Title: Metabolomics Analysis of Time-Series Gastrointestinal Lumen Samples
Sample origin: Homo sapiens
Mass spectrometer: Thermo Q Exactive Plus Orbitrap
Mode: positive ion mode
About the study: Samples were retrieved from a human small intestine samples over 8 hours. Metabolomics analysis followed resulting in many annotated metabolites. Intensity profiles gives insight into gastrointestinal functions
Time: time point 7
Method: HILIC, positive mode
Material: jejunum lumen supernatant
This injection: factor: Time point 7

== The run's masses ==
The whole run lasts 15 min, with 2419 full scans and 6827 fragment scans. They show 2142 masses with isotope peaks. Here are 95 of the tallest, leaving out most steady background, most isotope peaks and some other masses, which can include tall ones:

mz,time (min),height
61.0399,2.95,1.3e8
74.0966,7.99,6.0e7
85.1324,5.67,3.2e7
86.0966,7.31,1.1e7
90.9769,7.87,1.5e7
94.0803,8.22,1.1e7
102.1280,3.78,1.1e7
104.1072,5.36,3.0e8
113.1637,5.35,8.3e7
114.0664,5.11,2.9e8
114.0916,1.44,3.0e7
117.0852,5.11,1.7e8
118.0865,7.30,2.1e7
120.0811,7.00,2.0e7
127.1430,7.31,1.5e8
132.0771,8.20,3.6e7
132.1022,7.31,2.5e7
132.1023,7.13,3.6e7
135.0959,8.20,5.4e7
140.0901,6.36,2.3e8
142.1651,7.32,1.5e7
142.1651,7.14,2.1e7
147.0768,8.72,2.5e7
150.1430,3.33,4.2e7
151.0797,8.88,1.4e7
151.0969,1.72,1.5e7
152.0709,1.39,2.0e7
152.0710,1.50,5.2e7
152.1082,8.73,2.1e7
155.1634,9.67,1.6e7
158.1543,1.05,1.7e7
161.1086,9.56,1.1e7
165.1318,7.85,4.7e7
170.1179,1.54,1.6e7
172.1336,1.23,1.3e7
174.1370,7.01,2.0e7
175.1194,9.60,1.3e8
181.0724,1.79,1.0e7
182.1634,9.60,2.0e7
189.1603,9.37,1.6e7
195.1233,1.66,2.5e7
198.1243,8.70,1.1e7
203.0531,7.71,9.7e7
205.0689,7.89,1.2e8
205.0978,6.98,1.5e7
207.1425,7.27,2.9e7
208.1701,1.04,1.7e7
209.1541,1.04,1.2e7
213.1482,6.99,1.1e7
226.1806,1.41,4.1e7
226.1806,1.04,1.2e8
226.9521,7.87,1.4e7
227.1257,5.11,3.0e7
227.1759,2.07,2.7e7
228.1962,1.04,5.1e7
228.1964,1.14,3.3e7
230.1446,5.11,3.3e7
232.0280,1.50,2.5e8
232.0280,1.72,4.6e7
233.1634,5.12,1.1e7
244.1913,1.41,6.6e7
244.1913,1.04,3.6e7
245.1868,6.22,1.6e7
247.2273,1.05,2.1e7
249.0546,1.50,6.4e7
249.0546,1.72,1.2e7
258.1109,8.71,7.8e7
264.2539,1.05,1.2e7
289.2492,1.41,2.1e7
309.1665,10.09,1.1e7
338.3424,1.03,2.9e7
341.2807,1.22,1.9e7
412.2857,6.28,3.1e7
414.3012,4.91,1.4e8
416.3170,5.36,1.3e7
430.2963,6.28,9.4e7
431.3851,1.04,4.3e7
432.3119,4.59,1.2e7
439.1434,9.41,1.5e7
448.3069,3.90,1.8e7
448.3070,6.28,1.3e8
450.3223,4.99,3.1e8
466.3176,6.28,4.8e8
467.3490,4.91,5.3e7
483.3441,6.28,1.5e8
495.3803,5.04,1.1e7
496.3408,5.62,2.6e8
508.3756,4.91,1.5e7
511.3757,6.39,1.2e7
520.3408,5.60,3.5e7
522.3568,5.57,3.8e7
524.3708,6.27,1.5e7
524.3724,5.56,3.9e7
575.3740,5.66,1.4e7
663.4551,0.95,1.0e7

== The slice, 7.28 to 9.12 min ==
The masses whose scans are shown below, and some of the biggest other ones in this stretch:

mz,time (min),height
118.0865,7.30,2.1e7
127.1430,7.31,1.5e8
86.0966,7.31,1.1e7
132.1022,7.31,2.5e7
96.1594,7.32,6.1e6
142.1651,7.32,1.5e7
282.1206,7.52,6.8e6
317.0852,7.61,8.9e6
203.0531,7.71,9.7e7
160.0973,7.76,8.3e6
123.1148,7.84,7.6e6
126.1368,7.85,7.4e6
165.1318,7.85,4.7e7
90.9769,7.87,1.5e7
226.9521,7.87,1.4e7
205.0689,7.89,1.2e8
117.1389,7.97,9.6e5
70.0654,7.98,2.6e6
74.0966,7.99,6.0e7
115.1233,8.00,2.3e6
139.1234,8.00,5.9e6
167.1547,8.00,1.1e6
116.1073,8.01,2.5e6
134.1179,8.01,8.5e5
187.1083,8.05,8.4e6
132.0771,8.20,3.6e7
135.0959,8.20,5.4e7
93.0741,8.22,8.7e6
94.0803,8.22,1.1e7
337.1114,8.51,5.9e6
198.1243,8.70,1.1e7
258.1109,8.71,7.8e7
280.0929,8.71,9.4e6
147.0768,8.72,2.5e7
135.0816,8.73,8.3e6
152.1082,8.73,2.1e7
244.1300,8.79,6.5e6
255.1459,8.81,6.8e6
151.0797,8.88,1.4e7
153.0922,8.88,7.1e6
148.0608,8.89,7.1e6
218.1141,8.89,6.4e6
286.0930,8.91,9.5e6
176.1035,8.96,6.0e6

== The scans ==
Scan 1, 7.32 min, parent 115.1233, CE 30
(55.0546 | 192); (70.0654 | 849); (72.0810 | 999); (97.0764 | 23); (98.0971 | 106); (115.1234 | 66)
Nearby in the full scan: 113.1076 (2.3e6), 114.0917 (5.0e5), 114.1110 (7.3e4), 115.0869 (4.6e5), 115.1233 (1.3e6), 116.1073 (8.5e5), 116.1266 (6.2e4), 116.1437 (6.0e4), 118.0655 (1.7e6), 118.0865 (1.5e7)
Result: Ion C6H15N2+, likely [M+H]+ of C6H14N2; structure open.
Annotated peaks:
  115.1234: precursor
  98.0971: C6H12N+
  72.0810: C4H10N+
  70.0654: C4H8N+
  55.0546: C4H7+

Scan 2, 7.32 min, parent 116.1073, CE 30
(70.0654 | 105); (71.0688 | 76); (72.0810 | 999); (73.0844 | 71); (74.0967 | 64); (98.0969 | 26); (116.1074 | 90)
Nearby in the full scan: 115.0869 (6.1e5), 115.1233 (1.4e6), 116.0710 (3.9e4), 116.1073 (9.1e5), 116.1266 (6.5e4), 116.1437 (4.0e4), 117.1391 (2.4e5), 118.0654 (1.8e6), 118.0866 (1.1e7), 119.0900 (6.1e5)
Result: Ion formula C6H14NO+; adduct and structure open.
Annotated peaks:
  116.1074: precursor
  74.0967: C4H12N+
  72.0810: C4H10N+
  70.0654: C4H8N+

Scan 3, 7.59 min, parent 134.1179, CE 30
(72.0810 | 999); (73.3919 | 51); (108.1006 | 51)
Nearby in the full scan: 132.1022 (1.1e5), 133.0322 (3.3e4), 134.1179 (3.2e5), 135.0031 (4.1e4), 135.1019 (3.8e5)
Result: Ion formula C6H16NO2+; adduct and structure open. This scan alone may not settle the call.
Annotated peaks:
  72.0810: C4H10N+

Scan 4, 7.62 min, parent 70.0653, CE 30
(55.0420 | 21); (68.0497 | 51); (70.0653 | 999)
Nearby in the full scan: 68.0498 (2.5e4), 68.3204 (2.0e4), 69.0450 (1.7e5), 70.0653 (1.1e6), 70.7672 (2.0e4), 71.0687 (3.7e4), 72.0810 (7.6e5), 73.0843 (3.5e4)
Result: This mass peaks at the same time as that of scan 1, whose fragments include this mass, so it may be a piece formed before the scan. From this scan alone: Ion formula C4H8N+; adduct and structure open.

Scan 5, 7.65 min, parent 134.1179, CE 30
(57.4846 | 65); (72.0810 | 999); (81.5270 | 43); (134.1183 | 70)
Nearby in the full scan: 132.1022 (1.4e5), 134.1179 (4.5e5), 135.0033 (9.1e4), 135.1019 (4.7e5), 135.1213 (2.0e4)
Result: Ion C6H16NO2+, likely [M+H]+ of C6H15NO2; structure open. This scan alone may not settle the call.
Annotated peaks:
  134.1183: precursor
  72.0810: C4H10N+

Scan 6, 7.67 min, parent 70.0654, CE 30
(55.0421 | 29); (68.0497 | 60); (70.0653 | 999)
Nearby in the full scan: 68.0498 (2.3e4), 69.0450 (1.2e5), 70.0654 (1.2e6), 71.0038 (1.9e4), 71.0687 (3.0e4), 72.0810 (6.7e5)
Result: This mass peaks at the same time as that of scan 1, whose fragments include this mass, so it may be a piece formed before the scan. From this scan alone: Ion formula C4H8N+; adduct and structure open.

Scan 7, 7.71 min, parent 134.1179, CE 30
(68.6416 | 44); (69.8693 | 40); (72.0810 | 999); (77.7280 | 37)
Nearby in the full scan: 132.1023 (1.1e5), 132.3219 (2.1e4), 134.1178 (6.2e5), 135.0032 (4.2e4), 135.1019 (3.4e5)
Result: Ion C6H16NO2+, likely [M+H]+ of C6H15NO2; structure open. This scan alone may not settle the call.
Annotated peaks:
  72.0810: C4H10N+

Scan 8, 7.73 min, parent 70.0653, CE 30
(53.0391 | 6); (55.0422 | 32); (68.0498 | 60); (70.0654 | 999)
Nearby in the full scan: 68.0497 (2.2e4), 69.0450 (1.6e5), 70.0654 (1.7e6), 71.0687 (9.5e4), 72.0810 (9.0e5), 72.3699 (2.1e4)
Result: This mass peaks at the same time as that of scan 1, which has this ion among its fragments, so it may be a piece formed before the scan. Going by this scan only: Ion formula C4H8N+; adduct and structure open.

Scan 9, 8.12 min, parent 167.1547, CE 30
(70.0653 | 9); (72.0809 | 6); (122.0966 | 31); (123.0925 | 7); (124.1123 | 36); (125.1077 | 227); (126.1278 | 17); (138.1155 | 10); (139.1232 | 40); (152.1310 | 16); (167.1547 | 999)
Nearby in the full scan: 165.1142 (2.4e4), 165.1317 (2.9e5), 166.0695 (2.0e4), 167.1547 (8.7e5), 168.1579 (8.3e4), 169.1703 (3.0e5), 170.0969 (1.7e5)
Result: Ion formula C10H19N2+; adduct and structure open.
Annotated peaks:
  167.1547: precursor
  139.1232: C8H15N2+
  126.1278: C8H16N+
  125.1077: C7H13N2+
  124.1123: C8H14N+
  122.0966: C8H12N+
  70.0653: C4H8N+

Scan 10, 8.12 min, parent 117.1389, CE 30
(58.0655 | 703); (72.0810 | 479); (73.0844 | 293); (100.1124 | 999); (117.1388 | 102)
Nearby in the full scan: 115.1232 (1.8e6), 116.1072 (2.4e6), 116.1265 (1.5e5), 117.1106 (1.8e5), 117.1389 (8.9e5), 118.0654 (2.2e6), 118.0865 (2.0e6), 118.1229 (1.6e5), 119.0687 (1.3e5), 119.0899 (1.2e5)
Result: Ion C6H17N2+, likely [M+H]+ of C6H16N2; structure open.
Annotated peaks:
  117.1388: precursor
  100.1124: C6H14N+
  72.0810: C4H10N+
  58.0655: C3H8N+

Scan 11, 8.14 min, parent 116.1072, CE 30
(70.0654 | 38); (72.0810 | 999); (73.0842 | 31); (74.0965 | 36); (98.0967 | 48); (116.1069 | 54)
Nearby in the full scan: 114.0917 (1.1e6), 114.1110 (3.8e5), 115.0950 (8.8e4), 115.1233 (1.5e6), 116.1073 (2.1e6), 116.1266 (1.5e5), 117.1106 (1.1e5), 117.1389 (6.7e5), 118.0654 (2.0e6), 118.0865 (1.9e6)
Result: This mass peaks at the same time as that of scan 5, and together they fit one molecule, C6H15NO2, as [M+H]+ there and [M+H-H2O]+ here. So this ion is probably C6H14NO+.
Annotated peaks:
  116.1069: precursor
  98.0967: C6H12N+
  72.0810: C4H10N+

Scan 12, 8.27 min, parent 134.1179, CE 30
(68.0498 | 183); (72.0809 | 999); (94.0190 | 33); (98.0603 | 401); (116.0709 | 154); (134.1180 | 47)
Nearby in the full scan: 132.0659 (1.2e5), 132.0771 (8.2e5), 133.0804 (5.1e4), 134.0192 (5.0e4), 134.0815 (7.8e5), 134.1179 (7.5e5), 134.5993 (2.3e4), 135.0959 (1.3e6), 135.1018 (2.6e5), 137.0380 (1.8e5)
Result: Ion C6H16NO2+, likely [M+H]+ of C6H15NO2; structure open.
Ranked candidates for C6H15NO2 [M+H]+:
  2-(2-(Dimethylamino)ethoxy)ethanol, CN(C)CCOCCO 12%
  2-[2-(ethylamino)ethoxy]ethanol, CCNCCOCCO 10%
  something else 78%
Annotated peaks:
  134.1180: precursor
  72.0809: C4H10N+
  68.0498: C4H6N+

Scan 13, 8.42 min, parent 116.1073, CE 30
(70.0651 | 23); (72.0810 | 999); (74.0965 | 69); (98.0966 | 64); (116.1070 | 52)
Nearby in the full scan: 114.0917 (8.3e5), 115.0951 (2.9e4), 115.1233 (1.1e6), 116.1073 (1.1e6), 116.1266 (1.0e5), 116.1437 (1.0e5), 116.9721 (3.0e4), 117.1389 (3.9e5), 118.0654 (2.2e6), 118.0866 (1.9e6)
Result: This mass peaks at the same time as that of scan 5, and the two masses fit one molecule, C6H15NO2, as [M+H]+ there and [M+H-H2O]+ here. The ion is then C6H14NO+.
Annotated peaks:
  116.1070: precursor
  98.0966: C6H12N+
  74.0965: C4H12N+
  72.0810: C4H10N+

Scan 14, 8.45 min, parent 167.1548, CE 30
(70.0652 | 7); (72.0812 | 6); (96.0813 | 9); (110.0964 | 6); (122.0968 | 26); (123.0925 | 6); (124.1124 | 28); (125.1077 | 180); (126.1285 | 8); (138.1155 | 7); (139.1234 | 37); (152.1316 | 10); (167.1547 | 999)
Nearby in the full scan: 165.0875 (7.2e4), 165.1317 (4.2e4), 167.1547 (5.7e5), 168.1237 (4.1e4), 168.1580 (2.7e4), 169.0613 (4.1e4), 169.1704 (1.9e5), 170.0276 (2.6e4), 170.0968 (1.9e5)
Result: Ion formula C10H19N2+; adduct and structure open.
Annotated peaks:
  167.1547: precursor
  139.1234: C8H15N2+
  126.1285: C8H16N+
  125.1077: C7H13N2+
  124.1124: C8H14N+
  122.0968: C8H12N+
  96.0813: C6H10N+

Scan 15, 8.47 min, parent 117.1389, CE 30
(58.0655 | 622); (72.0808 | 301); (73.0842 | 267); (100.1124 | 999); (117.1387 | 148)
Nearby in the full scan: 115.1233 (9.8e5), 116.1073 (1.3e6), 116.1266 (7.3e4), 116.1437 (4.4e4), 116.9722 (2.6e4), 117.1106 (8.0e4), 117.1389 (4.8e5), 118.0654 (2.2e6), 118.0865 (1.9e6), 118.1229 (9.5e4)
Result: Ion C6H17N2+, likely [M+H]+ of C6H16N2; structure open.
Annotated peaks:
  117.1387: precursor
  100.1124: C6H14N+
  72.0808: C4H10N+
  58.0655: C3H8N+

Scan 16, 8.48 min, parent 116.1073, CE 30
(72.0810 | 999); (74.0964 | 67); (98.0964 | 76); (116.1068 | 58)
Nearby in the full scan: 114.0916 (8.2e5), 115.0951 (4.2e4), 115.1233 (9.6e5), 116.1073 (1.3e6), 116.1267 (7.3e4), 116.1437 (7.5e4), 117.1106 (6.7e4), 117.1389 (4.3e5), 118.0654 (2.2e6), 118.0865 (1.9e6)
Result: This mass peaks at the same time as that of scan 5, and the two masses fit one molecule, C6H15NO2, as [M+H]+ there and [M+H-H2O]+ here. That would make the ion C6H14NO+.
Annotated peaks:
  116.1068: precursor
  98.0964: C6H12N+
  74.0964: C4H12N+
  72.0810: C4H10N+

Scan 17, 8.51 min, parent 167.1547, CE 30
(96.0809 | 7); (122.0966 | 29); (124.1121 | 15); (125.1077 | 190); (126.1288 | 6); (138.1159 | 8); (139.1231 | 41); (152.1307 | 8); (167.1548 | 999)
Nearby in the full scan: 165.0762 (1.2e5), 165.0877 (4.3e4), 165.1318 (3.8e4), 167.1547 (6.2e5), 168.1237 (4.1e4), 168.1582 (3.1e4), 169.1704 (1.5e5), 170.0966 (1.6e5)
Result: Ion formula C10H19N2+; adduct and structure open.
Annotated peaks:
  167.1548: precursor
  139.1231: C8H15N2+
  125.1077: C7H13N2+
  124.1121: C8H14N+
  122.0966: C8H12N+

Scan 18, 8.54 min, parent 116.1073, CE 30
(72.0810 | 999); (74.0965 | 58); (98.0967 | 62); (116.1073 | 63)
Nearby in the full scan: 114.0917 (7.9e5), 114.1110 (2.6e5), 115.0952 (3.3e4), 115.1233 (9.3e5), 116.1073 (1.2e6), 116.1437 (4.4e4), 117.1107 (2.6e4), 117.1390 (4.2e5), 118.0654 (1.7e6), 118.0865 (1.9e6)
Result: This mass peaks at the same time as that of scan 5, and together they fit one molecule, C6H15NO2, as [M+H]+ there and [M+H-H2O]+ here. So this ion is probably C6H14NO+.
Annotated peaks:
  116.1073: precursor
  98.0967: C6H12N+
  74.0965: C4H12N+
  72.0810: C4H10N+

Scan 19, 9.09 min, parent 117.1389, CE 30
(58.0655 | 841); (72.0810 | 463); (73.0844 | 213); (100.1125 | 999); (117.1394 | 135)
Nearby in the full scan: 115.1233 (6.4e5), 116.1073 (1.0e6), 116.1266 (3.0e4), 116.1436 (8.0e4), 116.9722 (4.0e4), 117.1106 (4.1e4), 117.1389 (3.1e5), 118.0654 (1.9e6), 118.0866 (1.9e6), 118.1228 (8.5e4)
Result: Ion C6H17N2+, likely [M+H]+ of C6H16N2; structure open.
Annotated peaks:
  117.1394: precursor
  100.1125: C6H14N+
  72.0810: C4H10N+
  58.0655: C3H8N+

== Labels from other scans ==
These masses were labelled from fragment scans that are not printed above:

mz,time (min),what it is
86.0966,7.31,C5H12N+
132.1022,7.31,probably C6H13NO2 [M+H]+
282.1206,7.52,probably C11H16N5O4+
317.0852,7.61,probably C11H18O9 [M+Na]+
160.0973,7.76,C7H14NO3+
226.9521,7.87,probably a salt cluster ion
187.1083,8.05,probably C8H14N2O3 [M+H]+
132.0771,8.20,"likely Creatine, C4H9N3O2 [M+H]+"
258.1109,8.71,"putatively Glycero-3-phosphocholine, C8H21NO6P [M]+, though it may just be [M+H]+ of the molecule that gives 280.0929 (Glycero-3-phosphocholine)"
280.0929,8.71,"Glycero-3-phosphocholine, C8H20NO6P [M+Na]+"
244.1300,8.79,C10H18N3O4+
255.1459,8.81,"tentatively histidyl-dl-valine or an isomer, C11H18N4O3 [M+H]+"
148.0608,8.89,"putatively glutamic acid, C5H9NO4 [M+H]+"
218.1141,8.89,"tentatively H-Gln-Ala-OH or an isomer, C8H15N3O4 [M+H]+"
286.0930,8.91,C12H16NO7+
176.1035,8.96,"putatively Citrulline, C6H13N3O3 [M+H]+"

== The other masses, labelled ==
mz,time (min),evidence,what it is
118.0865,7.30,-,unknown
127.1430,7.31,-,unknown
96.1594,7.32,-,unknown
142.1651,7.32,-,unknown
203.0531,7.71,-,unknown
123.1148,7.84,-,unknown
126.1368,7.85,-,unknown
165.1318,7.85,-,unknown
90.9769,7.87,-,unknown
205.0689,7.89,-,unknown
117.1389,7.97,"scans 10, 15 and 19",probably C6H16N2 [M+H]+
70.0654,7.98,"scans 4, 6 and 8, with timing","C4H8N+, probably an in-source fragment of the molecule that gives 115.1233 (C6H14N2)"
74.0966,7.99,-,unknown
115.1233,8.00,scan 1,probably C6H14N2 [M+H]+
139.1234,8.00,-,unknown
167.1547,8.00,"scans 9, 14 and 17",C10H19N2+
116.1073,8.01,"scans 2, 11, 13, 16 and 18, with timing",probably [M+H-H2O]+ of the molecule that gives 134.1179 (C6H15NO2)
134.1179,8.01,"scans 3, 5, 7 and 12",probably C6H15NO2 [M+H]+
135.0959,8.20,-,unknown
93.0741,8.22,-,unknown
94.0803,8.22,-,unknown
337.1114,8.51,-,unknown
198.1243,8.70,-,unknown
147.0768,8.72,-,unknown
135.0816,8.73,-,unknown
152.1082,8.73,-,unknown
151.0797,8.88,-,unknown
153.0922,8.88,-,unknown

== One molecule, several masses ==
- At 8.00 min, 2 masses probably come from one molecule, C6H14N2: 115.1233 [M+H]+ and 70.0654 fragment.
- At 8.01 min, 2 masses probably come from one molecule, C6H15NO2: 134.1179 [M+H]+ and 116.1073 [M+H-H2O]+.